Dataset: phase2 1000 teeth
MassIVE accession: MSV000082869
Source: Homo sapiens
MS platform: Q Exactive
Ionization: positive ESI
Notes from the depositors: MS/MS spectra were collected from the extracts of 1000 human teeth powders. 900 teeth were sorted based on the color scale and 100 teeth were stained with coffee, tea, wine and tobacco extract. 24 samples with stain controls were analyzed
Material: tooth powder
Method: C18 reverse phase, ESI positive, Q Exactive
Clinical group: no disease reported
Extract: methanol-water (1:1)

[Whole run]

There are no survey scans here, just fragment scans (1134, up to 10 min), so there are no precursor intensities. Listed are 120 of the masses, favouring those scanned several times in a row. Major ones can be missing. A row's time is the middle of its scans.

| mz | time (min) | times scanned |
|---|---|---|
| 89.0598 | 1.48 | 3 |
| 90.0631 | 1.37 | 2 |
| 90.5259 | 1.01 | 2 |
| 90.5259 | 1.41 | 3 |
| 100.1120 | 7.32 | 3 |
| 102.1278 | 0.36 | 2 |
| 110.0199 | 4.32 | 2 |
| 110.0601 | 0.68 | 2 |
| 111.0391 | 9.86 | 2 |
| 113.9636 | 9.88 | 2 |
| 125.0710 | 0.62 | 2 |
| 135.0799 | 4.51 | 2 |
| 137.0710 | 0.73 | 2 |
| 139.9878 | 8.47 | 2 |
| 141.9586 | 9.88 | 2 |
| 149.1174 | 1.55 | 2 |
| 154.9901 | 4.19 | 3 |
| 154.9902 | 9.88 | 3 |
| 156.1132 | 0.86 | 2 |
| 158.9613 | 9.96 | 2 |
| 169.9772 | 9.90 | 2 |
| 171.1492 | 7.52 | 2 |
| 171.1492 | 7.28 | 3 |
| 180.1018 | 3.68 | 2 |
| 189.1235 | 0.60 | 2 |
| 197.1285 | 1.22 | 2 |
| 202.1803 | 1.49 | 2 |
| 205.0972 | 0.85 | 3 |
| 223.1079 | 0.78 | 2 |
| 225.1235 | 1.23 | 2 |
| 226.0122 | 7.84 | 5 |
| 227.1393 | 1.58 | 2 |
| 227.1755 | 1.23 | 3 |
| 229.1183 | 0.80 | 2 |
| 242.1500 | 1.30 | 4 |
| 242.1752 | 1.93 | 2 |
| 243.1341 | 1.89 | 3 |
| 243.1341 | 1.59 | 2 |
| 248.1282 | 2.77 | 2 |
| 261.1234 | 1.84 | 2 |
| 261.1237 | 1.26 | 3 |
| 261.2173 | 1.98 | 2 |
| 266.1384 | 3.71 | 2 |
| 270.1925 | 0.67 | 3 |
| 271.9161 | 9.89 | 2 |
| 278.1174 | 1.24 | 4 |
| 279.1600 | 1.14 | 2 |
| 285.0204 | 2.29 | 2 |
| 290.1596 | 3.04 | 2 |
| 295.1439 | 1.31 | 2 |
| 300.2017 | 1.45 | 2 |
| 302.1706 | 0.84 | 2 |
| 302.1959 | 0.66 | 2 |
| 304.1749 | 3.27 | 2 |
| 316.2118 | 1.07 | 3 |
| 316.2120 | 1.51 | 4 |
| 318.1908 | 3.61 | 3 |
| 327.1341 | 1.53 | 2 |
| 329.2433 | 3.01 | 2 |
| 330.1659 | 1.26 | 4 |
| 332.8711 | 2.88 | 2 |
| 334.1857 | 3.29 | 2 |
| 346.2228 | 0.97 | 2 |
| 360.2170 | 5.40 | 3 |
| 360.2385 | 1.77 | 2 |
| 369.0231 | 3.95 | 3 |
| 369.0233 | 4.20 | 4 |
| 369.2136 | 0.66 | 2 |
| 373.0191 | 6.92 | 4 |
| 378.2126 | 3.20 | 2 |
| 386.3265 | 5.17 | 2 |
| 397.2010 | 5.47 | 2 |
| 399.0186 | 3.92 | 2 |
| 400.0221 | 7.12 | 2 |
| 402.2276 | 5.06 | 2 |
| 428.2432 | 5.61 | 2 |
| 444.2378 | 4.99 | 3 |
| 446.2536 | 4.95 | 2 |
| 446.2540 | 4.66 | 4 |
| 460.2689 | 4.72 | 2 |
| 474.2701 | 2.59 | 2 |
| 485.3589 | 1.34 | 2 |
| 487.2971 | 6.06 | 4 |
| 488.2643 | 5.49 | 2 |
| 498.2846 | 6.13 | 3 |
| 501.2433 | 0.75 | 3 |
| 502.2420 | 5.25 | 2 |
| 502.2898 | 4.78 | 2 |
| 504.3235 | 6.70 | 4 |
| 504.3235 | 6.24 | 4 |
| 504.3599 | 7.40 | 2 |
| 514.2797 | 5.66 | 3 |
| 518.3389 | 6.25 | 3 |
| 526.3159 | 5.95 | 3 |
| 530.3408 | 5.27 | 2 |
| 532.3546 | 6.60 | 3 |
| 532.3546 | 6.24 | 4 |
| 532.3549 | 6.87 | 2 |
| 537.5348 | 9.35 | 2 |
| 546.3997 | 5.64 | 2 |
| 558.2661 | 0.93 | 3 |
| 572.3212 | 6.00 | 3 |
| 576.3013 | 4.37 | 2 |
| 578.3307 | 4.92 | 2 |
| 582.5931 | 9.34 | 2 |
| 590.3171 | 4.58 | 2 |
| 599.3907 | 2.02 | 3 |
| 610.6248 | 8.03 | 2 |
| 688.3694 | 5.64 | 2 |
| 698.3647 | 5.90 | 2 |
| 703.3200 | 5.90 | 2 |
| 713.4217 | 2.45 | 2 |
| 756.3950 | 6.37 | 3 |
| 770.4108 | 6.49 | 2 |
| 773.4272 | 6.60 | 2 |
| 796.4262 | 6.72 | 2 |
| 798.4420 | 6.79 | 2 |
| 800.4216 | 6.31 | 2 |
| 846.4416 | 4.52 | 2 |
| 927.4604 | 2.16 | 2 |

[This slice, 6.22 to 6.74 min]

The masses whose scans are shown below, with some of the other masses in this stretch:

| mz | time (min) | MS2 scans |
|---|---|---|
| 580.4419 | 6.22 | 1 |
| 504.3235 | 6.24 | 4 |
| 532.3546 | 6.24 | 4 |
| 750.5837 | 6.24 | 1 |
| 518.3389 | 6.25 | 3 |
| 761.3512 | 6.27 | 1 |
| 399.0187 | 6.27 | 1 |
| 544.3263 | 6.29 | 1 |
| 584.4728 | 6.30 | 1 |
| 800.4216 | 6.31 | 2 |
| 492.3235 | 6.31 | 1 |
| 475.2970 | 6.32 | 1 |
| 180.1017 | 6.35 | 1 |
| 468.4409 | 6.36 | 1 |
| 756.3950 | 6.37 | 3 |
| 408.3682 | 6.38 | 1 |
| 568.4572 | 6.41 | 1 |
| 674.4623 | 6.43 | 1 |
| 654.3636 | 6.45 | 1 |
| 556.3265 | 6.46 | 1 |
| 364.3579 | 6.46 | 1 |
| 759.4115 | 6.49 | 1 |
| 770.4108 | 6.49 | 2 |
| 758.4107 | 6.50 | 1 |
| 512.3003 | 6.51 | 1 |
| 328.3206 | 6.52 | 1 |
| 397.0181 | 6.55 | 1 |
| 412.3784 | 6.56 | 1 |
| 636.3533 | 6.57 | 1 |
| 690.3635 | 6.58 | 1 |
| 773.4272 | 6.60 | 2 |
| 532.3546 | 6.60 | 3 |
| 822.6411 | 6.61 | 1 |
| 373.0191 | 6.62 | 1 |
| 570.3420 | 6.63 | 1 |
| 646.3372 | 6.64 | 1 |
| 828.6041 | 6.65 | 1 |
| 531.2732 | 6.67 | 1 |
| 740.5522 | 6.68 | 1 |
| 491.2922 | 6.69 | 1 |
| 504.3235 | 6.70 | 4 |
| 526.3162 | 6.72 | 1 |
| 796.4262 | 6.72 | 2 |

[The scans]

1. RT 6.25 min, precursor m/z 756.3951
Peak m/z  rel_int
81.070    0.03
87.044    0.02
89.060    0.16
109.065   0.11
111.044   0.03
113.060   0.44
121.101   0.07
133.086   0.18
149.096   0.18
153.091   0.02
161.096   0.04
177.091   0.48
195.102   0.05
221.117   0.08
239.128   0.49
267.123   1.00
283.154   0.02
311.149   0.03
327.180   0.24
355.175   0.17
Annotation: Ranked ion formulas (unconfirmed): C41H58NO12+, score 0.58. If C41H58NO12+: fragment formulas: 355.175 C18H27O7+, 327.180 C17H27O6+, 267.123 C14H19O5+, 239.128 C13H19O4+, 221.117 C13H17O3+, 195.102 C11H15O3+, 177.091 C11H13O2+, 149.096 C10H13O+, 121.101 C9H13+, 113.060 C6H9O2+, 109.065 C7H9O+. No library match.

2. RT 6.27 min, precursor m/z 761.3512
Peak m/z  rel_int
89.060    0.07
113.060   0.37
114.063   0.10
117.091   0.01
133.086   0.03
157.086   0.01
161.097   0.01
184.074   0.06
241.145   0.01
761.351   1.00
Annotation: By mass alone: 133.086 C6H13O3+, 113.060 C6H9O2+, 89.060 C4H9O2+. Possible markers: 89.060 (polyethylene glycol unit). Formula: undetermined. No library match.

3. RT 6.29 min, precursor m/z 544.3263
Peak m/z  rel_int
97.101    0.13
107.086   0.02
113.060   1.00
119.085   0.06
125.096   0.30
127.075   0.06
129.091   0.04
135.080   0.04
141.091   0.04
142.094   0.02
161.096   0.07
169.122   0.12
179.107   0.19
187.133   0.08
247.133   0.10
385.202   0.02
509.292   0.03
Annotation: C31H46NO7+; most likely C31H42O7 as [M+NH4]+. No structure assigned.
Peaks:
- 97.101 = C7H13+
- 113.060 = C6H9O2+
- 119.085 = C9H11+
- 125.096 = C8H13O+
- 127.075 = C7H11O2+
- 129.091 = C7H13O2+
- 141.091 = C8H13O2+
- 161.096 = C11H13O+
- 169.122 = C10H17O2+
- 179.107 = C11H15O2+
- 187.133 = C10H19O3+
- 247.133 = C15H19O3+

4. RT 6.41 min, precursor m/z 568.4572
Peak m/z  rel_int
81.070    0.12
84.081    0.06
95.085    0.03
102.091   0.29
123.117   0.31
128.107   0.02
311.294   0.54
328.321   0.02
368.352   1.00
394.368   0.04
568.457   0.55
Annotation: The ion is C33H62NO6+.
Peaks:
- 81.070 = C6H9+
- 84.081 = C5H10N+
- 102.091 = C5H12NO+
- 123.117 = C9H15+
- 311.294 = C20H39O2+
- 368.352 = C23H46NO2+
- 394.368 = C25H48NO2+
- 568.457 = precursor

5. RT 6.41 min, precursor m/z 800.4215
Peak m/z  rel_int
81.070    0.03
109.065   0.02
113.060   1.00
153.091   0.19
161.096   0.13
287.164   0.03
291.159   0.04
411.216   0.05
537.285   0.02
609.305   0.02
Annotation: Best ion formula, uncertain: C43H62NO13+.
Peaks:
- 113.060 = C6H9O2+
- 153.091 = C9H13O2+
- 161.096 = C11H13O+
- 411.216 = C25H31O5+

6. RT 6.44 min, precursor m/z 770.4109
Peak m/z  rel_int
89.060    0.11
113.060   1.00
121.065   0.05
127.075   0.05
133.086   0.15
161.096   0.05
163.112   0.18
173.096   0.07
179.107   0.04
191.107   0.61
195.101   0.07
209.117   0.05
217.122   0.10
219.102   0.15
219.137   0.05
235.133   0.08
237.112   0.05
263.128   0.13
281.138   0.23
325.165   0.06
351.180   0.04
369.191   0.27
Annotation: By mass alone: 127.075 C7H11O2+, 121.065 C8H9O+, 113.060 C6H9O2+, 89.060 C4H9O2+. Formula: undetermined. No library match.

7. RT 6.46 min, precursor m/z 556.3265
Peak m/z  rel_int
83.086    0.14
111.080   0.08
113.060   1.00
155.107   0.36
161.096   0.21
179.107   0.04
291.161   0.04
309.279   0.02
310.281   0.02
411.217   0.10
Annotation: Ranked ion formulas (unconfirmed): C32H46NO7+, score 0.87. If C32H46NO7+: peaks explained: 411.217 C25H31O5+, 179.107 C11H15O2+, 161.096 C11H13O+, 155.107 C9H15O2+, 113.060 C6H9O2+, 111.080 C7H11O+, 83.086 C6H11+. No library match.

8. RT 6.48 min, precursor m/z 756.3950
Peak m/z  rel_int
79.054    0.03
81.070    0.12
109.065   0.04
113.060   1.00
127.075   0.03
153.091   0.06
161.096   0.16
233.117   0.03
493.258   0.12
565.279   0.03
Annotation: Ranked ion formulas (unconfirmed): C41H58NO12+, score 0.52. If C41H58NO12+: fragments: 493.258 C30H37O6+, 161.096 C11H13O+, 153.091 C9H13O2+, 113.060 C6H9O2+, 109.065 C7H9O+, 81.070 C6H9+. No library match.

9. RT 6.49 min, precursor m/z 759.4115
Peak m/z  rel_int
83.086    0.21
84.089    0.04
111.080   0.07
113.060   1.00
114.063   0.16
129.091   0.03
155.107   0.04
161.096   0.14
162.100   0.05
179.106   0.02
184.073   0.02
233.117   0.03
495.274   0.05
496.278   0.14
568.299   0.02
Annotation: By mass alone: 111.080 C7H11O+, 83.086 C6H11+. Formula: undetermined. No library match.

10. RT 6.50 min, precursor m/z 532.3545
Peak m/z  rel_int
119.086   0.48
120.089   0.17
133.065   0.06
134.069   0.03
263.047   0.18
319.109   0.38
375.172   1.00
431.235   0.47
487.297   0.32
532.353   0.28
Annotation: Mass differences fit C2H7N to 487.297. By mass alone: 119.086 C9H11+. Formula: undetermined. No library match.

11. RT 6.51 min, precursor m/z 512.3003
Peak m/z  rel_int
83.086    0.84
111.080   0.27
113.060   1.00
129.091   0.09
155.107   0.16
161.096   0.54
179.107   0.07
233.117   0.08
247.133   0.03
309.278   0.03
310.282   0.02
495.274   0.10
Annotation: C30H42NO6+; most likely C30H38O6 as [M+NH4]+. No structure assigned.
Ranked candidates for C30H38O6 [M+NH4]+:
- C=CC(=O)OCCCCCCOc1ccc(-c2ccc(OCCCCCCOC(=O)C=C)cc2)cc1 (6%)
- C=C(C)C(=O)OCCOc1ccc(C(C)(C)c2ccc(OCCOC(=O)C3CCCCC3)cc2)cc1 (in silico) (4%)
- other (90%)
Peaks:
- 83.086 = C6H11+
- 111.080 = C7H11O+
- 113.060 = C6H9O2+
- 129.091 = C7H13O2+
- 155.107 = C9H15O2+
- 161.096 = C11H13O+
- 179.107 = C11H15O2+
- 233.117 = C14H17O3+
- 495.274 = C30H39O6+ (NH3 lost)

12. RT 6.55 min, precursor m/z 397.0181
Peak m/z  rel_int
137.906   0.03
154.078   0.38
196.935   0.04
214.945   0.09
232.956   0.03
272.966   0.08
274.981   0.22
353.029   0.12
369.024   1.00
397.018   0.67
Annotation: Mass differences fit CO to 369.024, CO2 to 353.029. Ranked ion formulas (unconfirmed): C19H14BrN2O3+, score 0.18. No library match.

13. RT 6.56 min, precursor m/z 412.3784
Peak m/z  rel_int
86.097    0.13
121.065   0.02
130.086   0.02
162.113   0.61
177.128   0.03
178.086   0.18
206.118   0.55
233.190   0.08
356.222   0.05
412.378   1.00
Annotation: Best ion formula, uncertain: C25H50NO3+.

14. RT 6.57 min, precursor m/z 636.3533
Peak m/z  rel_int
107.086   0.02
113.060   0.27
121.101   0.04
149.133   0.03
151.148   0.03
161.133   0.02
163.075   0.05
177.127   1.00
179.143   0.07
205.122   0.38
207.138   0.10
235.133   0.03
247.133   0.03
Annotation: Best ion formula, uncertain: C37H50NO8+. This ion alone may not settle the call.
Peaks:
- 113.060 = C6H9O2+
- 121.101 = C9H13+
- 163.075 = C10H11O2+
- 177.127 = C12H17O+
- 179.143 = C12H19O+
- 205.122 = C13H17O2+
- 207.138 = C13H19O2+

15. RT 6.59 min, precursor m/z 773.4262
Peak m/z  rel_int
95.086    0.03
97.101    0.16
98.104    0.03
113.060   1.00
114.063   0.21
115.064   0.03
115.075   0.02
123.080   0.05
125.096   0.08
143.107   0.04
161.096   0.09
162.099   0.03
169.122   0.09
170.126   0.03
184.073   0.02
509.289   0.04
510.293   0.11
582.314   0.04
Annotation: By mass alone: 125.096 C8H13O+, 123.080 C8H11O+, 113.060 C6H9O2+, 97.101 C7H13+. Formula: undetermined. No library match.

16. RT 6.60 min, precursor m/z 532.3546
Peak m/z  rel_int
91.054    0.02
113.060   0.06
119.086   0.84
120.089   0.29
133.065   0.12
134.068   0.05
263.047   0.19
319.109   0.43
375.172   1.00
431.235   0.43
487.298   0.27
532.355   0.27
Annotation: Best ion formula, uncertain: C31H48NO6+. What was isolated is the M+2 isotope of that ion.

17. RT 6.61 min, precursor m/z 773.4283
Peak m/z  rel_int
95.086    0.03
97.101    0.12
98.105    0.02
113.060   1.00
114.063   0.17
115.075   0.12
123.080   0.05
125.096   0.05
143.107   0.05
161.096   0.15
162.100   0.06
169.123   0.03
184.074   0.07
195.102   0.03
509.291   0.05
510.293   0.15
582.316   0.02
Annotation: By mass alone: 115.075 C6H11O2+, 113.060 C6H9O2+, 97.101 C7H13+. Formula: undetermined. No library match.

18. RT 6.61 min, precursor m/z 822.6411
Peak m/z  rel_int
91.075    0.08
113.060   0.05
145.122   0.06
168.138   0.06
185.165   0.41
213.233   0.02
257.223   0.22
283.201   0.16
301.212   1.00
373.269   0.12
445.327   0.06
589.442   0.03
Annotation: By mass alone: 168.138 C10H18NO+, 145.122 C8H17O2+, 91.075 C4H11O2+. Formula: undetermined. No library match.

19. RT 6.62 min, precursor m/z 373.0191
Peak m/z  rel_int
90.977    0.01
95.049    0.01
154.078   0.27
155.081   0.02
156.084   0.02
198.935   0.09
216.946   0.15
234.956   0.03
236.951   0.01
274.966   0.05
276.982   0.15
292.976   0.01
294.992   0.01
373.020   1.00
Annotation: Reads as inorganic or metal-containing ion.

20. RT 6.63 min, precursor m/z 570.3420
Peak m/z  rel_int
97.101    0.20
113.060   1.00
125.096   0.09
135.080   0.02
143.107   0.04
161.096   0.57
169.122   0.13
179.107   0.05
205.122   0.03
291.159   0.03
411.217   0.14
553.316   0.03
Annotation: Best ion formula, uncertain: C33H48NO7+.
Peaks:
- 97.101 = C7H13+
- 113.060 = C6H9O2+
- 125.096 = C8H13O+
- 143.107 = C8H15O2+
- 161.096 = C11H13O+
- 169.122 = C10H17O2+
- 179.107 = C11H15O2+
- 411.217 = C25H31O5+

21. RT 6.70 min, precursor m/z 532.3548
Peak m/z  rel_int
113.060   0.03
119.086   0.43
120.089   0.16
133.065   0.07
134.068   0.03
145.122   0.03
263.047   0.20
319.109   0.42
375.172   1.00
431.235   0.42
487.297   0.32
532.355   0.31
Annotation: Best ion formula, uncertain: C31H48NO6+. What was isolated is the M+2 isotope of that ion.

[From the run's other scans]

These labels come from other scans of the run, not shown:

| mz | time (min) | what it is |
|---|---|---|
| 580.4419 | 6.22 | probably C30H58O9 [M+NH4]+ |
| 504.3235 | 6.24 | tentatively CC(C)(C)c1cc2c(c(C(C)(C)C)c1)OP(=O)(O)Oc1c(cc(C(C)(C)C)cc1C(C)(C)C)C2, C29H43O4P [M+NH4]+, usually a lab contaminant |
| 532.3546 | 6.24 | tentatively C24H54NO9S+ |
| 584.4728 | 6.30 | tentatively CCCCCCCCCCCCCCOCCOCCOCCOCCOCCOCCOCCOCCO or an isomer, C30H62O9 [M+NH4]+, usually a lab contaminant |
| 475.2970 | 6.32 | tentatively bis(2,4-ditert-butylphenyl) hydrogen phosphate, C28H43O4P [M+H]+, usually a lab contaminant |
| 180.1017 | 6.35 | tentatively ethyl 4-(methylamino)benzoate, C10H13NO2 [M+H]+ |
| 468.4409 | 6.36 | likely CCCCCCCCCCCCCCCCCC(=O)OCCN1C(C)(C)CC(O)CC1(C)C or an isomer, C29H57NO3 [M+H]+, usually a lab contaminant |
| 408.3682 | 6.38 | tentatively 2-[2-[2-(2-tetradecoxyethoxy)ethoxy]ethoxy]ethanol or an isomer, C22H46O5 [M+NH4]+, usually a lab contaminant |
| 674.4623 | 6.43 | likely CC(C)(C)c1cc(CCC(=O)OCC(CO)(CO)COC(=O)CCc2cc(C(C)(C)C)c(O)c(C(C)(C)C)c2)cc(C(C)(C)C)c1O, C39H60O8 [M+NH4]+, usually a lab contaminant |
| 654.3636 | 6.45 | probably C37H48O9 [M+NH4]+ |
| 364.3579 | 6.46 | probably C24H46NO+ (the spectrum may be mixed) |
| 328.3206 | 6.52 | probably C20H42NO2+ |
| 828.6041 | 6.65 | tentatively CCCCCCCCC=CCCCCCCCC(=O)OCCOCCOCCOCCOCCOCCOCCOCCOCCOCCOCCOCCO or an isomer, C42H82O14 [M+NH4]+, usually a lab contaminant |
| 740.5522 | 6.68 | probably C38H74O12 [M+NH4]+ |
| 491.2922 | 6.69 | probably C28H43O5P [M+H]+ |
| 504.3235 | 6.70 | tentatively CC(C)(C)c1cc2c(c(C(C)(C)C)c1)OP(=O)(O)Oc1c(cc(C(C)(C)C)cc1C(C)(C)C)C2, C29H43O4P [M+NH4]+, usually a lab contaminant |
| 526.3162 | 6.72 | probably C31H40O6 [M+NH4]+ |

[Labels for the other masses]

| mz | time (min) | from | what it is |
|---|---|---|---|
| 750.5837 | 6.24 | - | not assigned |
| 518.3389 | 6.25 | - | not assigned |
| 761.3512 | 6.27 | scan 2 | not assigned |
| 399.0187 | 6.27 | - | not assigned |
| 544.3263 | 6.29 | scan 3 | probably C31H42O7 [M+NH4]+ |
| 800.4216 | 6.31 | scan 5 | tentatively C43H62NO13+ |
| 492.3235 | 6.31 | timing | probably [M+NH4]+ of the molecule that gives 475.2970 (C28H43O4P), usually a lab contaminant |
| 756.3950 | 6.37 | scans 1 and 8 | not assigned |
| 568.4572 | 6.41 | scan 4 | C33H62NO6+ |
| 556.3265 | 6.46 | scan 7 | not assigned |
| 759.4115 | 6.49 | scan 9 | not assigned |
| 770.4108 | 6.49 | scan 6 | not assigned |
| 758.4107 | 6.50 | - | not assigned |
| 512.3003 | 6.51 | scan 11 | probably C30H38O6 [M+NH4]+ |
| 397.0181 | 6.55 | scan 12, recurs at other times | not assigned (perhaps background, or a peak's tail) |
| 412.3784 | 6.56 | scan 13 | tentatively C25H50NO3+ |
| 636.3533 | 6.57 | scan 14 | tentatively C37H50NO8+ |
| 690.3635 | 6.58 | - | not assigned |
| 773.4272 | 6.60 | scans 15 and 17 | not assigned |
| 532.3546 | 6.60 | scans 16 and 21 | perhaps an isotope peak of C31H48NO6+ |
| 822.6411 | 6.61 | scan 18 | not assigned |
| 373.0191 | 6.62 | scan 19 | probably an inorganic or metal-containing ion |
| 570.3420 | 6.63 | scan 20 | tentatively C33H48NO7+ |
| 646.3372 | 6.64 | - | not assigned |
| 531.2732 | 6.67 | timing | probably [M+Na]+ of the molecule that gives 526.3162 (C31H40O6) |
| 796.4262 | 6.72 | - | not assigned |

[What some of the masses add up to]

- At 6.32 min, 2 masses probably come from one molecule, tentatively bis(2,4-ditert-butylphenyl) hydrogen phosphate (C28H43O4P), usually a lab contaminant: 475.2970 [M+H]+ and 492.3235 [M+NH4]+.
- At 6.72 min, 2 masses probably come from one molecule, C31H40O6: 526.3162 [M+NH4]+ and 531.2732 [M+Na]+.